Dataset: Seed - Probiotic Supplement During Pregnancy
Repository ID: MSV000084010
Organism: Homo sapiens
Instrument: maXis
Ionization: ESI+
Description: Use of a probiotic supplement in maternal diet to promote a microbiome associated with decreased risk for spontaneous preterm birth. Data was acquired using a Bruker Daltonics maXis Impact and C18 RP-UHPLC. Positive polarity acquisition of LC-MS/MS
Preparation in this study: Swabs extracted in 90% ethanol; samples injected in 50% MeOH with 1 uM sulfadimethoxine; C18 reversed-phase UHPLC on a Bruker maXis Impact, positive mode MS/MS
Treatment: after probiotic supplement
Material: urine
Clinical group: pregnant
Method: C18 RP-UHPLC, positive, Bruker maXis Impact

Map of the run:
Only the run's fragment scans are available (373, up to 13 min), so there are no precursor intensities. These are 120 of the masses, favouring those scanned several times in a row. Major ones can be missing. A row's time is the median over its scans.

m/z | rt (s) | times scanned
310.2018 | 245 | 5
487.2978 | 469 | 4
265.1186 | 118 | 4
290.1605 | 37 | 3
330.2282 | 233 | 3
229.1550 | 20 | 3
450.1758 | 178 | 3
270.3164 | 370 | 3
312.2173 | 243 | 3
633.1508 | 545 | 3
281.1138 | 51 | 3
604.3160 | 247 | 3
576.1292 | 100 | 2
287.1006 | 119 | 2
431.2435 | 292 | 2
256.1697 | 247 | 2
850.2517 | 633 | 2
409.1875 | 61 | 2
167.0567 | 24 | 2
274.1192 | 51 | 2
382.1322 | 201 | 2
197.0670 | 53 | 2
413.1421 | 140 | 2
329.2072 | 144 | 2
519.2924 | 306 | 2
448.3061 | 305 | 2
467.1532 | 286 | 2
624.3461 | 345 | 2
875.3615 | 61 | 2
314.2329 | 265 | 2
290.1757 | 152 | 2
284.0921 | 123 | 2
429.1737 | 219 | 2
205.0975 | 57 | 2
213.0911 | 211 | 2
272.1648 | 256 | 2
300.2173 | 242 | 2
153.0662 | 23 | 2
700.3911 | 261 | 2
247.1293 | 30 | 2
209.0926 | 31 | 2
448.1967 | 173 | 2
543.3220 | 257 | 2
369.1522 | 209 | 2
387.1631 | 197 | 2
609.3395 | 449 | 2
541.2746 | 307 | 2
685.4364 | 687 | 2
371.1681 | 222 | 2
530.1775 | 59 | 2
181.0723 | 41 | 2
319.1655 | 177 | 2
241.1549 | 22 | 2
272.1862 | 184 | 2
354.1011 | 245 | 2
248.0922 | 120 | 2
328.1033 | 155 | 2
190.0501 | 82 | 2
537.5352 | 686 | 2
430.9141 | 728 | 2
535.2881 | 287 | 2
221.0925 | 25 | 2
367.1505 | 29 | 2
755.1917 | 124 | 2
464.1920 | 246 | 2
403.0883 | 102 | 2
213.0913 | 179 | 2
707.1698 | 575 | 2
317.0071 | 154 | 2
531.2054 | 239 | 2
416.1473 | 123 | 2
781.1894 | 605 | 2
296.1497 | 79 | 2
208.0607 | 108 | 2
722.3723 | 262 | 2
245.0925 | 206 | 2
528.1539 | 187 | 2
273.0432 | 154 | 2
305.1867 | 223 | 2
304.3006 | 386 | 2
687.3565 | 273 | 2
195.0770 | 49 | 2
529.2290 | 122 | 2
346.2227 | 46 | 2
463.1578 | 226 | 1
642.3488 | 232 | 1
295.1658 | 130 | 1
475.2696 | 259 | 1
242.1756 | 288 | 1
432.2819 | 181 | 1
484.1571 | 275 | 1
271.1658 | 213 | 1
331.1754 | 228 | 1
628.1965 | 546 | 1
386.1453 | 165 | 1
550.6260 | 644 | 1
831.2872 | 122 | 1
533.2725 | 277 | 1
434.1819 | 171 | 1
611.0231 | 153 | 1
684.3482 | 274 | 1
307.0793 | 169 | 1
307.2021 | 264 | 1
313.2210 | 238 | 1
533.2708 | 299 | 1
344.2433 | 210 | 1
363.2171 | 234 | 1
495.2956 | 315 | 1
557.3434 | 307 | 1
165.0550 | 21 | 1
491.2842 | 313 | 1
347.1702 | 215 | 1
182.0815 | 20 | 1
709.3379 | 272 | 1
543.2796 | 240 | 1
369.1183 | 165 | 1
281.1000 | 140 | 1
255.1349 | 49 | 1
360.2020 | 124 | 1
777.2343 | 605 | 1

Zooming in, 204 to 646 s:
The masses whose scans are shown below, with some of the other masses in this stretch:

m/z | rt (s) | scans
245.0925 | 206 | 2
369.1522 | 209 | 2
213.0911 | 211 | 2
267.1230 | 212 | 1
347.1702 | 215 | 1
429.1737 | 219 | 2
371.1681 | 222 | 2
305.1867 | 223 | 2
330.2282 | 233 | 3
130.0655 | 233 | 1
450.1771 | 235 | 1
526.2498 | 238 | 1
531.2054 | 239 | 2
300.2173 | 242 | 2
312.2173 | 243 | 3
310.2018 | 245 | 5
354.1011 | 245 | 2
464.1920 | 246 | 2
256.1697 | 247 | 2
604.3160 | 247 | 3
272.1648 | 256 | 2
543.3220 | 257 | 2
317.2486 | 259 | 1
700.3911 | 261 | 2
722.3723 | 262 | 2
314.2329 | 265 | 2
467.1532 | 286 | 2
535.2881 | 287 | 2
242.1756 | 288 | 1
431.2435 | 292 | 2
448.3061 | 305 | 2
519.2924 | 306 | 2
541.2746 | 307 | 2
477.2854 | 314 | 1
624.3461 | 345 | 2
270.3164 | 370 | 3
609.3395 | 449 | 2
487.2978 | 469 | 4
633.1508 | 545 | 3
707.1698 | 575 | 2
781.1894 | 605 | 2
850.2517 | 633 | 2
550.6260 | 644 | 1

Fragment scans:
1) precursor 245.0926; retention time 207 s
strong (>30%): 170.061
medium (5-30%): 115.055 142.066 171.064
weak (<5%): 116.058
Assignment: Ion C13H13N2O3+, likely [M+H]+ of C13H12N2O3; structure open. Confidence 1.00.
Peaks: 115.055 = C9H7+; 142.066 = C10H8N+; 170.061 = C11H8NO+ (loss of C2H5NO2)

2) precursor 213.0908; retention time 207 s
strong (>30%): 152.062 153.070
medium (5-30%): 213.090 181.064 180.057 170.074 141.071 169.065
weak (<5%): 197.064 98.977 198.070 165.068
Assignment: The ion is C14H13O2+. Confidence 1.00. Likely class: Phenols.
Peaks: 141.071 = C11H9+ (loss of C3H4O2); 152.062 = C12H8+•; 153.070 = C12H9+ (loss of C2H4O2); 169.065 = C12H9O+ (loss of C2H4O); 170.074 = C12H10O+•; 180.057 = C13H8O+•; 213.090 = C14H13O2+ (precursor)

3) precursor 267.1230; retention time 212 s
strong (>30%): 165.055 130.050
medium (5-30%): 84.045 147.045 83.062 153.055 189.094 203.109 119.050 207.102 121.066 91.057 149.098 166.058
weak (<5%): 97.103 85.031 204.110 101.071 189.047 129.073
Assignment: The ion is C14H19O5+. This ion alone may not settle the call. Confidence 0.97.
Peaks: 119.050 = C8H7O+; 121.066 = C8H9O+; 147.045 = C9H7O2+; 153.055 = C8H9O3+; 165.055 = C9H9O3+; 207.102 = C12H15O3+ (loss of C2H4O2)

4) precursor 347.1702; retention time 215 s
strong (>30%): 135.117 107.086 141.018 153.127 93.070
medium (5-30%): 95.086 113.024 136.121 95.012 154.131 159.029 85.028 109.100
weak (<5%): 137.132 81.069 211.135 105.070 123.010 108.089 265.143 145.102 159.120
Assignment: Ion C16H27O8+, likely [M+H]+ of C16H26O8; structure open. Confidence 0.86.
Peaks: 81.069 = C6H9+; 85.028 = C4H5O2+; 93.070 = C7H9+; 95.012 = C5H3O2+; 95.086 = C7H11+; 105.070 = C8H9+; 107.086 = C8H11+; 113.024 = C5H5O3+; 135.117 = C10H15+; 141.018 = C6H5O4+; 153.127 = C10H17O+; 159.029 = C6H7O5+

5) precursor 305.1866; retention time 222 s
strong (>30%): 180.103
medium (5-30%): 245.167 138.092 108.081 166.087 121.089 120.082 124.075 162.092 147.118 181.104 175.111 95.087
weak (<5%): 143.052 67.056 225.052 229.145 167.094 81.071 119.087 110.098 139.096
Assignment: The ion is C17H25N2O3+. Confidence 0.98.
Peaks: 95.087 = C7H11+; 108.081 = C7H10N+; 120.082 = C8H10N+; 121.089 = C8H11N+•; 124.075 = C7H10NO+; 138.092 = C8H12NO+; 162.092 = C10H12NO+; 166.087 = C9H12NO2+; 180.103 = C10H14NO2+

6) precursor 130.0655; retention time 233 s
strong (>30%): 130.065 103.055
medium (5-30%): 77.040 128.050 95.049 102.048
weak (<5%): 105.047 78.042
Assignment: [M+H]+, C9H7N, c1ccc2ncccc2c1, Quinoline [level 2] No standard was run, so an isomer is possible.
Peaks: 77.040 = C6H5+ (loss of C3H3N); 103.055 = C8H7+ (loss of HCN); 130.065 = C9H8N+ (precursor)

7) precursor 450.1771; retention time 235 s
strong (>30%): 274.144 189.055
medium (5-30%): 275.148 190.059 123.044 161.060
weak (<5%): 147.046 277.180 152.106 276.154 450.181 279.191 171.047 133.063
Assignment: Ion C22H28NO9+, likely [M+H]+ of C22H27NO9; structure open. Confidence 0.98. Likely class: Organooxygen compounds.
Chance of each structure for C22H27NO9 [M+H]+: O=C(O)C1OC(Oc2cc(C=CC=CC(=O)N3CCCCC3)ccc2O)C(O)C(O)C1O, p=0.17; O=C(O)C1OC(Oc2ccc(C=CC=CC(=O)N3CCCCC3)cc2O)C(O)C(O)C1O (in silico), p=0.06; none of these, p=0.77
Peaks: 123.044 = C7H7O2+; 161.060 = C10H9O2+; 189.055 = C11H9O3+; 274.144 = C16H20NO3+; 450.181 = C22H28NO9+ (precursor)

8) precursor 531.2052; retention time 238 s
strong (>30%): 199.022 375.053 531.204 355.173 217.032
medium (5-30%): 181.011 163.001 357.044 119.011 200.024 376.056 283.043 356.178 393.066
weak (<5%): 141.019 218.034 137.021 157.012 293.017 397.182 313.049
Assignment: Ion C22H36NaO13+, likely [M+Na]+ of C22H36O13; structure open. Confidence 0.99.
Peaks: 119.011 = C5H4NaO2+; 141.019 = C6H5O4+; 163.001 = C6H4NaO4+; 181.011 = C6H6NaO5+; 199.022 = C6H8NaO6+; 217.032 = C6H10NaO7+; 283.043 = C10H12NaO8+; 355.173 = C16H28NaO7+; 357.044 = C12H14NaO11+; 393.066 = C12H18NaO13+; 531.204 = C22H36NaO13+ (precursor)

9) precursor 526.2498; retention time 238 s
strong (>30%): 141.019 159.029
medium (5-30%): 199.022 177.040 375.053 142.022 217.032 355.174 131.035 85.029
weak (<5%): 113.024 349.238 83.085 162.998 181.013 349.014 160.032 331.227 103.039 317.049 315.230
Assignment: Comes out with scan 8, and together they fit one molecule, C22H36O13, as [M+Na]+ there and [M+NH4]+ here. The ion is then C22H40NO13+.
Peaks: 85.029 = C4H5O2+; 113.024 = C5H5O3+; 131.035 = C5H7O4+; 141.019 = C6H5O4+; 159.029 = C6H7O5+; 177.040 = C6H9O6+

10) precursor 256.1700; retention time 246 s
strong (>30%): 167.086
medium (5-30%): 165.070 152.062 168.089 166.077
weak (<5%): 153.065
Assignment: The ion is C17H22NO+. Confidence 1.00.
Peaks: 152.062 = C12H8+•; 167.086 = C13H11+ (loss of C4H11NO)

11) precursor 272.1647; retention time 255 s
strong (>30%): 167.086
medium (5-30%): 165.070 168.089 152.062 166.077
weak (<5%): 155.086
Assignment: C17H21NO2, seen as [M+H]+. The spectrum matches Diphenhydramine-N-oxide, C[N+](C)([O-])CCOC(c1ccccc1)c1ccccc1 (MSI level 2). Regioisomers cannot be ruled out by MS2.
Peaks: 152.062 = C12H8+•; 155.086 = C12H11+; 167.086 = C13H11+ (*C(c1ccccc1)c1ccccc1)

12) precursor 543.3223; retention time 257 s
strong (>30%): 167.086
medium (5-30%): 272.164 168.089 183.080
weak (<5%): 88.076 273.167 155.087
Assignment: Comes out with scan 11, and the two masses fit one molecule, C17H21NO2, as [M+H]+ there and [2M+H]+ here. That would make the ion C34H43N2O4+.
Peaks: 88.076 = C4H10NO+; 167.086 = C13H11+; 183.080 = C13H11O+; 272.164 = C17H22NO2+

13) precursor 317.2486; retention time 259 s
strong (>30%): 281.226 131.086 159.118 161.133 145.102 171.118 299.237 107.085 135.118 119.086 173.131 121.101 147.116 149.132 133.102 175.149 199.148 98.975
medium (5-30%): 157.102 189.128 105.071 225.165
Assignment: Tentatively pregnenolone, CC(=O)C1CCC2C3CC=C4CC(O)CCC4(C)C3CCC12C (C21H32O2, [M+H]+). Confidence 0.50.
Chance of each structure for C21H32O2 [M+H]+: pregnenolone, CC(=O)C1CCC2C3CC=C4CC(O)CCC4(C)C3CCC12C, p=0.50; CC(=O)C1CCC2C3CC=C4CCCC(O)C4(C)C3CCC12C, p=0.05; none of these, p=0.45
Peaks: 105.071 = C8H9+; 119.086 = C9H11+; 121.101 = C9H13+; 131.086 = C10H11+; 133.102 = C10H13+; 135.118 = C10H15+; 145.102 = C11H13+; 149.132 = C11H17+; 157.102 = C12H13+; 159.118 = C12H15+; 161.133 = C12H17+; 171.118 = C13H15+; 175.149 = C13H19+; 189.128 = C13H17O+; 199.148 = C15H19+; 281.226 = C21H29+ (loss of 2 H2O); 299.237 = C21H31O+ (loss of H2O)

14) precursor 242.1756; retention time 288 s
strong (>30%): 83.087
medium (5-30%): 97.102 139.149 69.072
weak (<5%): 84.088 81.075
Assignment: The ion is C13H24NO3+. Confidence 1.00.
Peaks: 83.087 = C6H11+; 97.102 = C7H13+; 139.149 = C10H19+

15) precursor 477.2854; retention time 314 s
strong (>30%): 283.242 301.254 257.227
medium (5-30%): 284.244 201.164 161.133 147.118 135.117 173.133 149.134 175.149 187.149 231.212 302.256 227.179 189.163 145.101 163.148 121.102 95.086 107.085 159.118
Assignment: Tentative composition C27H41O7+. Confidence 0.72.
Peaks: 95.086 = C7H11+; 121.102 = C9H13+; 135.117 = C10H15+; 147.118 = C11H15+; 149.134 = C11H17+; 159.118 = C12H15+; 161.133 = C12H17+; 163.148 = C12H19+; 173.133 = C13H17+; 175.149 = C13H19+; 187.149 = C14H19+; 201.164 = C15H21+; 231.212 = C17H27+; 257.227 = C19H29+; 283.242 = C21H31+; 301.254 = C21H33O+

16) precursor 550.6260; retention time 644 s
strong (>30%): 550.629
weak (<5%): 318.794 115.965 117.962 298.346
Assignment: Likely inorganic or metal-containing ion. Confidence 0.65.

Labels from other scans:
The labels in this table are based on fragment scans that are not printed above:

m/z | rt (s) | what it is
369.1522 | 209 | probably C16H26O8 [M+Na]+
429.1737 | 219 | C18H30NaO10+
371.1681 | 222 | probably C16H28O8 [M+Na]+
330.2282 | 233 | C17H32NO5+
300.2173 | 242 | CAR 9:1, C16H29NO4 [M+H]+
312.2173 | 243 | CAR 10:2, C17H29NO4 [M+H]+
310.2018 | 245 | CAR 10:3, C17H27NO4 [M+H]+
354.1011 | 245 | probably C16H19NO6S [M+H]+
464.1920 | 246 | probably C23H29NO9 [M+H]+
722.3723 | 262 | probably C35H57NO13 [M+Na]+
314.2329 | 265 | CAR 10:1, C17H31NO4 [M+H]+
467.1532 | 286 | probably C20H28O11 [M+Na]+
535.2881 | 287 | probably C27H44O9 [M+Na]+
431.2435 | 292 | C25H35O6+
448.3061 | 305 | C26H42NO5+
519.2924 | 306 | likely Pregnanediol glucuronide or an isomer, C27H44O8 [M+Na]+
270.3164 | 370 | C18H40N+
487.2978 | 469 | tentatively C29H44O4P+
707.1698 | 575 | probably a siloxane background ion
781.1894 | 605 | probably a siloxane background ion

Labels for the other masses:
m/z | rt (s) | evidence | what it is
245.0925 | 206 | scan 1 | probably C13H12N2O3 [M+H]+
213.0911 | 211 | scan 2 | C14H13O2+
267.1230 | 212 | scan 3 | probably C14H19O5+
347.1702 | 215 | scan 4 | probably C16H26O8 [M+H]+
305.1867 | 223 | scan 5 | C17H25N2O3+
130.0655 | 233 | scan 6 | putatively Quinoline, C9H7N [M+H]+
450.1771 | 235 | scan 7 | probably C22H27NO9 [M+H]+
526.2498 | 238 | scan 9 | probably C22H36O13 [M+NH4]+
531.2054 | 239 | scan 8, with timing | probably [M+Na]+ of the molecule that gives 526.2498 (C22H36O13)
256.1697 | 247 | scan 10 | C17H22NO+
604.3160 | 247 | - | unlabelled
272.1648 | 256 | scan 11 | putatively Diphenhydramine-N-oxide, C17H21NO2 [M+H]+
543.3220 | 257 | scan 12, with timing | probably [2M+H]+ of the molecule that gives 272.1648 (putatively Diphenhydramine-N-oxide)
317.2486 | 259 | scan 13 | tentatively pregnenolone, C21H32O2 [M+H]+
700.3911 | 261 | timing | probably [M+H]+ of the molecule that gives 722.3723 (C35H57NO13)
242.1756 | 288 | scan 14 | C13H24NO3+
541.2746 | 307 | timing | probably [M+2Na-H]+ of the molecule that gives 519.2924 (likely Pregnanediol glucuronide or an isomer)
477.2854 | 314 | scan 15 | tentatively C27H41O7+
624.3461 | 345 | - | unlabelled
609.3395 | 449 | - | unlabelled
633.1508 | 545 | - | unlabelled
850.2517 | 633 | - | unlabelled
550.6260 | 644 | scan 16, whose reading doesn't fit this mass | unlabelled

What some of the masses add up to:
- At 238 s, 2 masses probably come from one molecule, C22H36O13: 526.2498 [M+NH4]+ and 531.2054 [M+Na]+.
- At 256 s, 2 masses probably come from one molecule, putatively Diphenhydramine-N-oxide (C17H21NO2): 272.1648 [M+H]+ and 543.3220 [2M+H]+.
- At 262 s, 2 masses probably come from one molecule, C35H57NO13: 722.3723 [M+Na]+ and 700.3911 [M+H]+.
- At 306 s, 2 masses probably come from one molecule, likely Pregnanediol glucuronide or an isomer (C27H44O8): 519.2924 [M+Na]+ and 541.2746 [M+2Na-H]+.